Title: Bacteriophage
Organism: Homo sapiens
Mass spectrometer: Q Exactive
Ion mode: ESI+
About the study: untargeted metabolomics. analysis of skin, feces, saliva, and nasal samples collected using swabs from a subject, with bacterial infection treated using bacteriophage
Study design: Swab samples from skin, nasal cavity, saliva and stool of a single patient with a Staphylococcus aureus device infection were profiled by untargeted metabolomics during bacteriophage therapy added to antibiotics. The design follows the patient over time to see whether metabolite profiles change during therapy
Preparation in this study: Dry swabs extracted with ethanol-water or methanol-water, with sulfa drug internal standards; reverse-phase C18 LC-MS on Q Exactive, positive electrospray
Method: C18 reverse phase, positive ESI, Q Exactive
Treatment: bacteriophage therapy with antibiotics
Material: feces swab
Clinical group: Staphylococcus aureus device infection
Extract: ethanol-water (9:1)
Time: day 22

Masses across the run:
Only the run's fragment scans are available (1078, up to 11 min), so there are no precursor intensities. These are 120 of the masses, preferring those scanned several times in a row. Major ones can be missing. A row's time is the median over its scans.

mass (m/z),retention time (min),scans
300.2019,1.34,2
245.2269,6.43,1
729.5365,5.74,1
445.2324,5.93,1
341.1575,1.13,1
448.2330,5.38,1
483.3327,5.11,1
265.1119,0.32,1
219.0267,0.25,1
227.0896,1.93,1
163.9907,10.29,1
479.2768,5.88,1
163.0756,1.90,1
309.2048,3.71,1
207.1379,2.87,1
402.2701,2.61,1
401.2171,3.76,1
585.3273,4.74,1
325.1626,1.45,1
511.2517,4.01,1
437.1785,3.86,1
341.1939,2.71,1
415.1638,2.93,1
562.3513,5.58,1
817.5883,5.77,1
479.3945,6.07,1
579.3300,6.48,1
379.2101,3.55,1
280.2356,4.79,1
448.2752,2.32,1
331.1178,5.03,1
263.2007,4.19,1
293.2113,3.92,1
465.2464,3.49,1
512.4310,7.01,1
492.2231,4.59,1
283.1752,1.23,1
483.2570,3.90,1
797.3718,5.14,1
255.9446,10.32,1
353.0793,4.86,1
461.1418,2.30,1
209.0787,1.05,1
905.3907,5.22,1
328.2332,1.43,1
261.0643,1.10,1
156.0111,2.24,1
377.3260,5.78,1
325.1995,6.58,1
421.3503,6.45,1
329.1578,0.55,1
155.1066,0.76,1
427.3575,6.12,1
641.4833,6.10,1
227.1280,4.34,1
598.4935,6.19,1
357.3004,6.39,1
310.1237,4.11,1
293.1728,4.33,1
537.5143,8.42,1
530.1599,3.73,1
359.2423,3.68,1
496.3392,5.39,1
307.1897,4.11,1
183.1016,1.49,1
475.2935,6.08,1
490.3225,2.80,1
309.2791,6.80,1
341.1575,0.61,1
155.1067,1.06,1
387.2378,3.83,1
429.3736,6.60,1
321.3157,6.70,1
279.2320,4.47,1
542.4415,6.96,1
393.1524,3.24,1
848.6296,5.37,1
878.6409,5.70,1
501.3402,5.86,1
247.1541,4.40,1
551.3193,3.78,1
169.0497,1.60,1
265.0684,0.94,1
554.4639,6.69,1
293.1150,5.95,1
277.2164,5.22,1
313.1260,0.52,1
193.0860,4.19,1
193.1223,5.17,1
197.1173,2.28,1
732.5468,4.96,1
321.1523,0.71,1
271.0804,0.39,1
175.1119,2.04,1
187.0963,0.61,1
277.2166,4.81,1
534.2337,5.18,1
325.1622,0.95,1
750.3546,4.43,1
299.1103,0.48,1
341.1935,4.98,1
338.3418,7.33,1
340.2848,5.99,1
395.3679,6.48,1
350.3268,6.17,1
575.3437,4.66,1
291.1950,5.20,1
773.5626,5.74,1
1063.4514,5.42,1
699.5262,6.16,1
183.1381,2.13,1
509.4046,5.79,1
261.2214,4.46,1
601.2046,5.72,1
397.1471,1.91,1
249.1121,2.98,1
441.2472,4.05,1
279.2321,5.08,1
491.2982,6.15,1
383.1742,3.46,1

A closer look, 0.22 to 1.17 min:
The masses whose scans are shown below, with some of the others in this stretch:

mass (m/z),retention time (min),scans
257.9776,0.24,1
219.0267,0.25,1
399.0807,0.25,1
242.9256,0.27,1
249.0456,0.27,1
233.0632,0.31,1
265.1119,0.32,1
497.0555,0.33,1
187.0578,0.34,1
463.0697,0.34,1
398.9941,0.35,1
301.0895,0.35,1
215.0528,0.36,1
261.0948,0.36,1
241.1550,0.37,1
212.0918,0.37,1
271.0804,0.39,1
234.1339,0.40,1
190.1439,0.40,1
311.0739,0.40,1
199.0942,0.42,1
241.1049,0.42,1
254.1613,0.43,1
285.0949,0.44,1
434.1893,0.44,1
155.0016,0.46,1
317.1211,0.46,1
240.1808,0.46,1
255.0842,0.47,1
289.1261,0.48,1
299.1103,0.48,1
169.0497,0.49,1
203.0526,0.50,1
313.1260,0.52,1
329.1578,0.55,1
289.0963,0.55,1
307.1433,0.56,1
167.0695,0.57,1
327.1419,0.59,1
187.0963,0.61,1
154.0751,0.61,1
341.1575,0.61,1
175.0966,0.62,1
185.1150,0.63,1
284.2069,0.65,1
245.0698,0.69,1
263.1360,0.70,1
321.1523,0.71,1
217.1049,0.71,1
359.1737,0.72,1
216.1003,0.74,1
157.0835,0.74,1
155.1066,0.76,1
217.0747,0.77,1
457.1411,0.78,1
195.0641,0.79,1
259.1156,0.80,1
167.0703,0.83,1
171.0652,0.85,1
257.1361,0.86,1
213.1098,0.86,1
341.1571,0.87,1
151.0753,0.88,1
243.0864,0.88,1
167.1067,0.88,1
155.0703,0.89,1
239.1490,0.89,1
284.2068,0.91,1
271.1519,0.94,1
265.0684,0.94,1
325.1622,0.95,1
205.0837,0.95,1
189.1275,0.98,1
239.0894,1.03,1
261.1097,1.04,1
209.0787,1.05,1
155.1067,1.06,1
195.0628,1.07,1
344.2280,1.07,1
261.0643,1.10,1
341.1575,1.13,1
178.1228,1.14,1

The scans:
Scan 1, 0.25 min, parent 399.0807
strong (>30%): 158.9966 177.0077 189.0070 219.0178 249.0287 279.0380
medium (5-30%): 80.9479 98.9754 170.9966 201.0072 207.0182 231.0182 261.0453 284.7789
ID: Reads as metal adduct ion. (p = 0.83)

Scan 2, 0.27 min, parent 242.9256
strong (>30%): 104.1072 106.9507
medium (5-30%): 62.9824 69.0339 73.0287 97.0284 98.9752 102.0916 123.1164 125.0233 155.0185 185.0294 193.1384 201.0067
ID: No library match. Formula: undetermined.

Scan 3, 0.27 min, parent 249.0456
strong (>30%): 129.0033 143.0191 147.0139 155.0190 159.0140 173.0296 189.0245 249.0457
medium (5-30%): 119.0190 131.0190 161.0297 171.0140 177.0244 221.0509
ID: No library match. Formula: undetermined. Precursor loses CO to 221.0509, C2H4O2 to 189.0245.

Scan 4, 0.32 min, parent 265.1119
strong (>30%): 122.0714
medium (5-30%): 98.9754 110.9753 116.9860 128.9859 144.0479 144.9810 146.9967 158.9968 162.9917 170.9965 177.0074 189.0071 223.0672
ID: The ion is C12H17N4OS+. (p = 0.98). Likely class: Diazines. This scan alone may not settle the call.
Peaks:
  122.0714 C6H8N3+
  144.0479 C6H10NOS+

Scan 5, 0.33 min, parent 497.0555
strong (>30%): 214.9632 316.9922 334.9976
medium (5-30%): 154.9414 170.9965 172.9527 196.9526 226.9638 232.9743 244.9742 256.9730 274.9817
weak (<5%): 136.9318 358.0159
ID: Reads as inorganic or metal-containing ion. (p = 0.80)

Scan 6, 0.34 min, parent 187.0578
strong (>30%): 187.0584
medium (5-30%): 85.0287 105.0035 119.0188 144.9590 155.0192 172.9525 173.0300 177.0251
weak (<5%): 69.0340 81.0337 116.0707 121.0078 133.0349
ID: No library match. Formula: undetermined.

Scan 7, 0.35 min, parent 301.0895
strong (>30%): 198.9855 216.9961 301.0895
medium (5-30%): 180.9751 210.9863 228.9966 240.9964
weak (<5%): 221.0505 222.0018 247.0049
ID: Best ion formula, uncertain: C11H18NaO8+. Another ion of the same compound would help confirm this. (p = 0.77).
Peaks:
  198.9855 C5H4NaO7+
  216.9961 C5H6NaO8+ loss of C6H12
  228.9966 C6H6NaO8+ loss of C5H12
  301.0895 C11H18NaO8+ precursor

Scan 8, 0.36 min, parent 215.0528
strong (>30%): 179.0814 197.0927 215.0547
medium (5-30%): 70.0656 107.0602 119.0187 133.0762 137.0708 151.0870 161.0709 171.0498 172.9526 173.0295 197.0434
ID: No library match. Formula: undetermined. Precursor loses H2O to 197.0434. Fragments with one fitting formula: 107.0602 C6H7N2+.

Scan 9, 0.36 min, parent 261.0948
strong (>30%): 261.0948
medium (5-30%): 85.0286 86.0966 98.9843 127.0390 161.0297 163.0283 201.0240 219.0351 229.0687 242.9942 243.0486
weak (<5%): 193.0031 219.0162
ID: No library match. Formula: undetermined. Precursor loses CH4O to 229.0687. Fragments with one fitting formula: 86.0966 C5H12N+, 85.0286 C4H5O2+. Often a marker: 86.0966 (leucine or isoleucine immonium); isomers are possible.

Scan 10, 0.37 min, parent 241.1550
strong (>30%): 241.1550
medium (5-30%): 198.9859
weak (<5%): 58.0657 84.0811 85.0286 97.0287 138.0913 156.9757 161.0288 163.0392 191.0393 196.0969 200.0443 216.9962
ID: Best ion formula, uncertain: C12H21N2O3+. This scan alone may not settle the call.

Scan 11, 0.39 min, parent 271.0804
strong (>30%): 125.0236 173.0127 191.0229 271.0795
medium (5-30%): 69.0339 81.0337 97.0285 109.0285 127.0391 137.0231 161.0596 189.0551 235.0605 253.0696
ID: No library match. Formula: undetermined. Precursor loses H2O to 253.0696, C6H10O5 to 109.0285. Fragments with one fitting formula: 137.0231 C7H5O3+, 127.0391 C6H7O3+, 125.0236 C6H5O3+, 109.0285 C6H5O2+, 97.0285 C5H5O2+, 81.0337 C5H5O+, 69.0339 C4H5O+.

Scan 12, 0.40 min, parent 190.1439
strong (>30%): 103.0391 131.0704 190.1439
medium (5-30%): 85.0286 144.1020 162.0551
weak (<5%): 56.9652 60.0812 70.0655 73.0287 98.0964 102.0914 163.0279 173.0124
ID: Tentatively [(2R)-4-ethoxy-2-hydroxy-4-oxobutyl]-trimethylazanium, CCOC(=O)CC(O)C[N+](C)(C)C (C9H20NO3, [M]+). (p = 0.69).
Chance of each structure for C9H20NO3 [M]+:
  [(2R)-4-ethoxy-2-hydroxy-4-oxobutyl]-trimethylazanium, CCOC(=O)CC(O)C[N+](C)(C)C: 0.69
  none of these: 0.31
Peaks:
  70.0655 C4H8N+
  73.0287 C3H5O2+
  85.0286 C4H5O2+
  103.0391 C4H7O3+ loss of C5H13N
  131.0704 C6H11O3+ loss of C3H9N
  144.1020 C7H14NO2+ loss of C2H6O
  190.1439 C9H20NO3+ precursor

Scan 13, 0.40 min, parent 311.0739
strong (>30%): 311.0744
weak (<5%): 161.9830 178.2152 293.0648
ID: Best ion formula, uncertain: C12H16NaO8+.

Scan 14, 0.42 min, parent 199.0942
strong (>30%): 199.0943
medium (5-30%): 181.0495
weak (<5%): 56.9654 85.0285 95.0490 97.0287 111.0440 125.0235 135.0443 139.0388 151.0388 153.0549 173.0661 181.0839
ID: The ion is C8H16NaO4+. Another ion of the same compound would help confirm this.

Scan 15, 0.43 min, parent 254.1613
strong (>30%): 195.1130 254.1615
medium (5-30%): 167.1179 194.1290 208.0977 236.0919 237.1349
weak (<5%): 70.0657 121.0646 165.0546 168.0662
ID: Tentatively Verpacamide A, NC(N)=NCCCC1NC(=O)C2CCCN2C1=O or a related isomer (C11H19N5O2, [M+H]+). (p = 0.58).
Peaks:
  167.1179 C9H15N2O+ loss of C2H5N3O
  194.1290 C10H16N3O+ loss of CH4N2O
  195.1130 C10H15N2O2+ loss of CH5N3
  237.1349 C11H17N4O2+ loss of NH3
  254.1615 C11H20N5O2+ precursor

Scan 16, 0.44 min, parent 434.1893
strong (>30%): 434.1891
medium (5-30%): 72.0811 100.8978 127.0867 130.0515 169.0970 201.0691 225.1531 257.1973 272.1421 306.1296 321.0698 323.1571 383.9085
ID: Likely formula C17H31N5O4S2 ([M+H]+, ion C17H32N5O4S2+). This scan alone may not settle the call. (p = 0.81).
Peaks:
  72.0811 C4H10N+
  127.0867 C6H11N2O+
  169.0970 C8H13N2O2+
  257.1973 C12H25N4O2+
  272.1421 C12H22N3O2S+
  321.0698 C10H17N4O4S2+
  323.1571 C12H27N4O2S2+
  434.1891 C17H32N5O4S2+ precursor

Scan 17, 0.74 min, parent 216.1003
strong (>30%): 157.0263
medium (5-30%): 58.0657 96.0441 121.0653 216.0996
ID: Best ion formula, uncertain: C11H15NNaO2+. This scan alone may not settle the call. (p = 0.82).
Peaks:
  58.0657 C3H8N+
  96.0441 C5H6NO+
  121.0653 C8H9O+ loss of C3H6NNaO
  157.0263 C8H6NaO2+ loss of C3H9N
  216.0996 C11H15NNaO2+ precursor

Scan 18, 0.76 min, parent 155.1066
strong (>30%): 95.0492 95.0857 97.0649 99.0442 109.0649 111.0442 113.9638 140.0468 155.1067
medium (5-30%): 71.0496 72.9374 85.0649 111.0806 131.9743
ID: Likely formula C9H14O2 ([M+H]+, ion C9H15O2+). (p = 0.84).
Peaks:
  71.0496 C4H7O+ loss of C5H8O
  85.0649 C5H9O+ loss of C4H6O
  95.0492 C6H7O+ loss of C3H8O
  95.0857 C7H11+ loss of C2H4O2
  97.0649 C6H9O+ loss of C3H6O
  99.0442 C5H7O2+ loss of C4H8
  109.0649 C7H9O+ loss of C2H6O
  111.0442 C6H7O2+ loss of C3H8
  111.0806 C7H11O+ loss of C2H4O
  155.1067 C9H15O2+ precursor

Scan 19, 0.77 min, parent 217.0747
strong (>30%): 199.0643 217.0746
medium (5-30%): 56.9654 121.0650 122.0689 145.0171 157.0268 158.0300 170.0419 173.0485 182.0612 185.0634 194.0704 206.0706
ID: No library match. Formula: undetermined. Precursor loses H2O to 199.0643. Fragments with one fitting formula: 121.0650 C8H9O+.

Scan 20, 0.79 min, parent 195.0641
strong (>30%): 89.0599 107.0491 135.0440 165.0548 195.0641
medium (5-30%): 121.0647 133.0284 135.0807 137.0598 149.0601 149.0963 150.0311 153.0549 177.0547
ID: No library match. Formula: undetermined. Precursor loses H2O to 177.0547, C2H4O2 to 135.0440, C2H2O3 to 121.0647. Fragments with one fitting formula: 153.0549 C8H9O3+, 137.0598 C8H9O2+, 135.0807 C9H11O+, 121.0647 C8H9O+, 107.0491 C7H7O+, 89.0599 C4H9O2+. Often a marker: 89.0599 (polyethylene glycol unit); isomers are possible.

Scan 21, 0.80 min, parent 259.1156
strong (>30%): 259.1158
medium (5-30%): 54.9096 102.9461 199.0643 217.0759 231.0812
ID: Best ion formula, uncertain: C10H20NaO6+. Another ion of the same compound would help confirm this.

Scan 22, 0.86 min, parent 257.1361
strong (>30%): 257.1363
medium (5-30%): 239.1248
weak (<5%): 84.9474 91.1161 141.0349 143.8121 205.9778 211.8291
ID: Best ion formula, uncertain: C11H22NaO5+. This scan alone may not settle the call.

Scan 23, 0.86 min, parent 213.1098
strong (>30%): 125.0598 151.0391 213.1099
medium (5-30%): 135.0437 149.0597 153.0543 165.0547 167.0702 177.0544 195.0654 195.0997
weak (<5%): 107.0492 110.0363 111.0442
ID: Best ion formula, uncertain: C9H18NaO4+. The call may need more than this one scan.

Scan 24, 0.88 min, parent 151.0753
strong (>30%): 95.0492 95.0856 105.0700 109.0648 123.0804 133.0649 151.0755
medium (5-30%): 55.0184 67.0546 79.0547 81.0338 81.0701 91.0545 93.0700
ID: The ion is C9H11O2+. (p = 1.00).
Chance of each structure for C9H12O3 [M+H-H2O]+:
  4-(cyclopenten-1-yl)-4-oxobutanoic acid, O=C(O)CCC(=O)C1=CCCC1: 0.12
  3-(4-oxocyclohex-2-en-1-yl)propanoic acid, O=C(O)CCC1C=CC(=O)CC1: 0.08
  none of these: 0.80
Peaks:
  55.0184 C3H3O+ loss of C6H8O
  67.0546 C5H7+ loss of C4H4O2
  79.0547 C6H7+ loss of C3H4O2
  81.0338 C5H5O+ loss of C4H6O
  81.0701 C6H9+ loss of C3H2O2
  91.0545 C7H7+ loss of C2H4O2
  93.0700 C7H9+ loss of C2H2O2
  95.0492 C6H7O+ loss of C3H4O
  95.0856 C7H11+ loss of C2O2
  105.0700 C8H9+ loss of CH2O2
  109.0648 C7H9O+ loss of C2H2O
  123.0804 C8H11O+ loss of CO
  133.0649 C9H9O+ loss of H2O
  151.0755 C9H11O2+ precursor

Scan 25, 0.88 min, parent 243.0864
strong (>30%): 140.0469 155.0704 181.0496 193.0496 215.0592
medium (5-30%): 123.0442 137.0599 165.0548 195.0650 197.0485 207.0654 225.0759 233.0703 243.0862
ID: Likely formula C11H14O6 ([M+H]+, ion C11H15O6+). (p = 0.99). Likely class: Organooxygen compounds.
Chance of each structure for C11H14O6 [M+H]+:
  2,3-dihydroxy-1-(4-hydroxy-3,5-dimethoxyphenyl)propan-1-one, COc1cc(C(=O)C(O)CO)cc(OC)c1O: 0.48
  methyl 2-hydroxy-2-(4-hydroxy-3,5-dimethoxyphenyl)acetate, COC(=O)C(O)c1cc(OC)c(O)c(OC)c1: 0.04
  none of these: 0.48
Peaks:
  123.0442 C7H7O2+
  137.0599 C8H9O2+
  140.0469 C7H8O3+•
  155.0704 C8H11O3+ loss of C3H4O3
  165.0548 C9H9O3+ loss of C2H6O3
  181.0496 C9H9O4+ loss of C2H6O2
  193.0496 C10H9O4+
  195.0650 C10H11O4+ loss of CH4O2
  207.0654 C11H11O4+ loss of 2 H2O
  225.0759 C11H13O5+ loss of H2O
  243.0862 C11H15O6+ precursor

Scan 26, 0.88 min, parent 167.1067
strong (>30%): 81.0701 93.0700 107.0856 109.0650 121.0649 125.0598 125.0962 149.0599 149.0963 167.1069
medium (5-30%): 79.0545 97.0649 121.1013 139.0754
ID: Likely formula C10H14O2 ([M+H]+, ion C10H15O2+). (p = 0.84).
Peaks:
  79.0545 C6H7+ loss of C4H8O2
  81.0701 C6H9+ loss of C4H6O2
  93.0700 C7H9+ loss of C3H6O2
  97.0649 C6H9O+ loss of C4H6O
  107.0856 C8H11+ loss of C2H4O2
  109.0650 C7H9O+ loss of C3H6O
  121.0649 C8H9O+ loss of C2H6O
  121.1013 C9H13+ loss of CH2O2
  125.0598 C7H9O2+ loss of C3H6
  125.0962 C8H13O+ loss of C2H2O
  139.0754 C8H11O2+ loss of C2H4
  149.0963 C10H13O+ loss of H2O
  167.1069 C10H15O2+ precursor

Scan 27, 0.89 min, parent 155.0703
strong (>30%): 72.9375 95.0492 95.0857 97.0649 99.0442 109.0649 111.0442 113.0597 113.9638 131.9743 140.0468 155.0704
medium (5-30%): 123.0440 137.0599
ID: The ion is C8H11O3+. (p = 1.00).
Peaks:
  95.0492 C6H7O+ loss of C2H4O2
  97.0649 C6H9O+ loss of C2H2O2
  99.0442 C5H7O2+ loss of C3H4O
  109.0649 C7H9O+ loss of CH2O2
  111.0442 C6H7O2+ loss of C2H4O
  113.0597 C6H9O2+ loss of C2H2O
  123.0440 C7H7O2+ loss of CH4O
  137.0599 C8H9O2+ loss of H2O
  140.0468 C7H8O3+•
  155.0704 C8H11O3+ precursor

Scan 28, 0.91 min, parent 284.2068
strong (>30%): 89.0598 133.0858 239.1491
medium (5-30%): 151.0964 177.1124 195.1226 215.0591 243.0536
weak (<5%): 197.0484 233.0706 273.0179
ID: Tentatively 3,6,9,12,15-Pentaoxaheptadecan-1-ol, CCOCCOCCOCCOCCOCCO (C12H26O6, [M+NH4]+). (p = 0.54).
Chance of each structure for C12H26O6 [M+NH4]+:
  3,6,9,12,15-Pentaoxaheptadecan-1-ol, CCOCCOCCOCCOCCOCCO: 0.54
  none of these: 0.46
Peaks:
  89.0598 C4H9O2+
  133.0858 C6H13O3+
  151.0964 C6H15O4+
  195.1226 C8H19O5+ loss of C4H11NO
  239.1491 C10H23O6+ loss of C2H7N

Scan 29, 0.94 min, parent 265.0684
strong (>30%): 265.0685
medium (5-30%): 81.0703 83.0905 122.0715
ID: Appears at about the same time as scan 25, and the two masses fit one molecule, C11H14O6, as [M+H]+ there and [M+Na]+ here. That would make the ion C11H14NaO6+.

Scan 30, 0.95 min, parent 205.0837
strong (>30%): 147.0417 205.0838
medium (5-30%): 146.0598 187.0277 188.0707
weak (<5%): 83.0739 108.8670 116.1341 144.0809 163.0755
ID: Best ion formula, uncertain: C10H14NaO3+. This scan alone may not settle the call. (p = 0.79).
Peaks:
  147.0417 C7H8NaO2+ loss of C3H6O
  205.0838 C10H14NaO3+ precursor

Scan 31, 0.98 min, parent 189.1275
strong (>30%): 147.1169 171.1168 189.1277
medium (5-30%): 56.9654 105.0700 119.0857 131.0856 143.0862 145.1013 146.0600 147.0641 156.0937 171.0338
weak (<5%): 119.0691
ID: The ion is C13H17O+. (p = 1.00).
Peaks:
  105.0700 C8H9+ loss of C5H8O
  119.0857 C9H11+ loss of C4H6O
  131.0856 C10H11+ loss of C3H6O
  143.0862 C11H11+ loss of C2H6O
  145.1013 C11H13+ loss of C2H4O
  147.1169 C11H15+ loss of C2H2O
  156.0937 C12H12+•
  171.1168 C13H15+ loss of H2O
  189.1277 C13H17O+ precursor

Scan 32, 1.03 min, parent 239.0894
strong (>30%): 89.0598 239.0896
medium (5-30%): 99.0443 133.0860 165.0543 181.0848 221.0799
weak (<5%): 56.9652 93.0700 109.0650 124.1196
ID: Likely formula C10H16O5 ([M+Na]+, ion C10H16NaO5+). This scan alone may not settle the call. (p = 0.86).
Peaks:
  89.0598 C4H9O2+
  93.0700 C7H9+
  99.0443 C5H7O2+
  109.0650 C7H9O+
  133.0860 C6H13O3+
  165.0543 C9H9O3+
  239.0896 C10H16NaO5+ precursor

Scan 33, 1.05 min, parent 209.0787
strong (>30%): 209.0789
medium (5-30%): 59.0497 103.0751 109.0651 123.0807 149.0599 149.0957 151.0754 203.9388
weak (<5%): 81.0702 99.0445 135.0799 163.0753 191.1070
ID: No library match. Formula: undetermined. Fragments with one fitting formula: 123.0807 C8H11O+, 109.0651 C7H9O+, 103.0751 C5H11O2+, 99.0445 C5H7O2+, 81.0702 C6H9+, 59.0497 C3H7O+.

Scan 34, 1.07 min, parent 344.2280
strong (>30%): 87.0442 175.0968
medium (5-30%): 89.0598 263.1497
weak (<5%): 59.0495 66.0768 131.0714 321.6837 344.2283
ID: Tentatively heptaethylene glycol, OCCOCCOCCOCCOCCOCCOCCO (C14H30O8, [M+NH4]+). (p = 0.67).
Chance of each structure for C14H30O8 [M+NH4]+:
  heptaethylene glycol, OCCOCCOCCOCCOCCOCCOCCO: 0.67
  none of these: 0.33
Peaks:
  87.0442 C4H7O2+
  89.0598 C4H9O2+
  175.0968 C8H15O4+
  263.1497 C12H23O6+
  344.2283 C14H34NO8+ precursor

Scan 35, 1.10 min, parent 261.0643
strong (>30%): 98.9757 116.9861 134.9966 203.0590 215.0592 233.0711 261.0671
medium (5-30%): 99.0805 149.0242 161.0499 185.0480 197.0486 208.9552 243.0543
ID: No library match. Formula: undetermined. Precursor loses H2O to 243.0543, CH2O2 to 215.0592, CH2O2 + H2O to 197.0486. Fragments with one fitting formula: 99.0805 C6H11O+.

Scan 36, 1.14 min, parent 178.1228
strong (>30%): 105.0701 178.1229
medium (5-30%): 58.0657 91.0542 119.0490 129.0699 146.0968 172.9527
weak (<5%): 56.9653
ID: Likely formula C11H15NO ([M+H]+, ion C11H16NO+). (p = 0.96).
Peaks:
  58.0657 C3H8N+
  91.0542 C7H7+ loss of C4H9NO
  105.0701 C8H9+ loss of C3H7NO
  119.0490 C8H7O+ loss of C3H9N
  129.0699 C10H9+
  146.0968 C10H12N+ loss of CH4O
  178.1229 C11H16NO+ precursor

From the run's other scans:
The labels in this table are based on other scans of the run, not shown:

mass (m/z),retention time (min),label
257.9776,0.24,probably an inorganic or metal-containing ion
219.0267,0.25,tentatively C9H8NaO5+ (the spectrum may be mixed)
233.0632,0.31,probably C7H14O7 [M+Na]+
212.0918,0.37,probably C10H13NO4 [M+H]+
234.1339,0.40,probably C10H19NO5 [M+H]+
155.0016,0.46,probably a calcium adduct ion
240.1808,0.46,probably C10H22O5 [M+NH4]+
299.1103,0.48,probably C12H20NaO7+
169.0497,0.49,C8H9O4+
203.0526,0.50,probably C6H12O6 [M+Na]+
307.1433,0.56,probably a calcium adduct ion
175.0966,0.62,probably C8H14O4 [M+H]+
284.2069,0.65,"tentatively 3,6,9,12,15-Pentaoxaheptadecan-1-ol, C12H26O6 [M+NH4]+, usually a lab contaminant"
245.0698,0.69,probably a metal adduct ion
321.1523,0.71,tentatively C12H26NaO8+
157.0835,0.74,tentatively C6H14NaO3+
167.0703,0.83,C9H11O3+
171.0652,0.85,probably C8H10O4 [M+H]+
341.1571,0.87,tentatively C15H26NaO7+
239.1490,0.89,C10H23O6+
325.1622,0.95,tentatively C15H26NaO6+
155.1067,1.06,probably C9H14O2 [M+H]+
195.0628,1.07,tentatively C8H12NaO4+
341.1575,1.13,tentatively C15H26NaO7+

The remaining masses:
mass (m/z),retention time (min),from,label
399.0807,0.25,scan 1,probably a metal adduct ion
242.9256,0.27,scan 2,unlabelled
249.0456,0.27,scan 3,unlabelled
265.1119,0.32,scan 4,probably C12H17N4OS+
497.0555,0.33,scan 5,probably an inorganic or metal-containing ion
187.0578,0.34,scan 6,unlabelled
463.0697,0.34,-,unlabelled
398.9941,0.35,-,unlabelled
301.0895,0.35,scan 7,tentatively C11H18NaO8+
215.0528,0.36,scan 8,unlabelled
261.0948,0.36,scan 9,unlabelled
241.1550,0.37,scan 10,tentatively C12H21N2O3+
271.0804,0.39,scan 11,unlabelled
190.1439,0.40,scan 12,"tentatively [(2R)-4-ethoxy-2-hydroxy-4-oxobutyl]-trimethylazanium, C9H20NO3 [M]+"
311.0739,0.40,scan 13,tentatively C12H16NaO8+
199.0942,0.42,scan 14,probably C8H16NaO4+
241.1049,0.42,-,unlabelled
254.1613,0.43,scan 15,"tentatively Verpacamide A or an isomer, C11H19N5O2 [M+H]+"
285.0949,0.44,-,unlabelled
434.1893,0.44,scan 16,probably C17H31N5O4S2 [M+H]+
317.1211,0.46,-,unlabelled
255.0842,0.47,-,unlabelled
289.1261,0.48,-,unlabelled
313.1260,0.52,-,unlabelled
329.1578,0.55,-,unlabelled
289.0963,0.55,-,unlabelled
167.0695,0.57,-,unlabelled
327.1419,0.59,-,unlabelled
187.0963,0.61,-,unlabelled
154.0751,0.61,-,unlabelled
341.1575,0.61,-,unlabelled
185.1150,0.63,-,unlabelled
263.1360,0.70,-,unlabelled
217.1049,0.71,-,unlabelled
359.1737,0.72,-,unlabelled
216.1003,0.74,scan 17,tentatively C11H15NNaO2+
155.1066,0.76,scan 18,probably C9H14O2 [M+H]+
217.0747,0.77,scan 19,unlabelled
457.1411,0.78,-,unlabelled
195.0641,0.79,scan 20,unlabelled
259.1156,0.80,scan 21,tentatively C10H20NaO6+
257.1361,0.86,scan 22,tentatively C11H22NaO5+
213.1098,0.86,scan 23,tentatively C9H18NaO4+
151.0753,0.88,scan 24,C9H11O2+
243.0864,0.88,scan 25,probably C11H14O6 [M+H]+
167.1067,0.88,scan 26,probably C10H14O2 [M+H]+
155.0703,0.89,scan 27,C8H11O3+
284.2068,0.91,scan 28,"tentatively 3,6,9,12,15-Pentaoxaheptadecan-1-ol, C12H26O6 [M+NH4]+, usually a lab contaminant"
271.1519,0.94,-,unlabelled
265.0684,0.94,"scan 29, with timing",probably [M+Na]+ of the molecule that gives 243.0864 (C11H14O6)
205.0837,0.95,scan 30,tentatively C10H14NaO3+
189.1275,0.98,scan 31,C13H17O+
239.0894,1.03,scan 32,probably C10H16O5 [M+Na]+
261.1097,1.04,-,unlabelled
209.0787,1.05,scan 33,unlabelled
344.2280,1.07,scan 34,"tentatively heptaethylene glycol, C14H30O8 [M+NH4]+, usually a lab contaminant"
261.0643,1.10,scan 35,unlabelled
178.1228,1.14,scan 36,probably C11H15NO [M+H]+

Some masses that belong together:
- At 0.88 min, 2 masses probably come from one molecule, C11H14O6: 243.0864 [M+H]+ and 265.0684 [M+Na]+.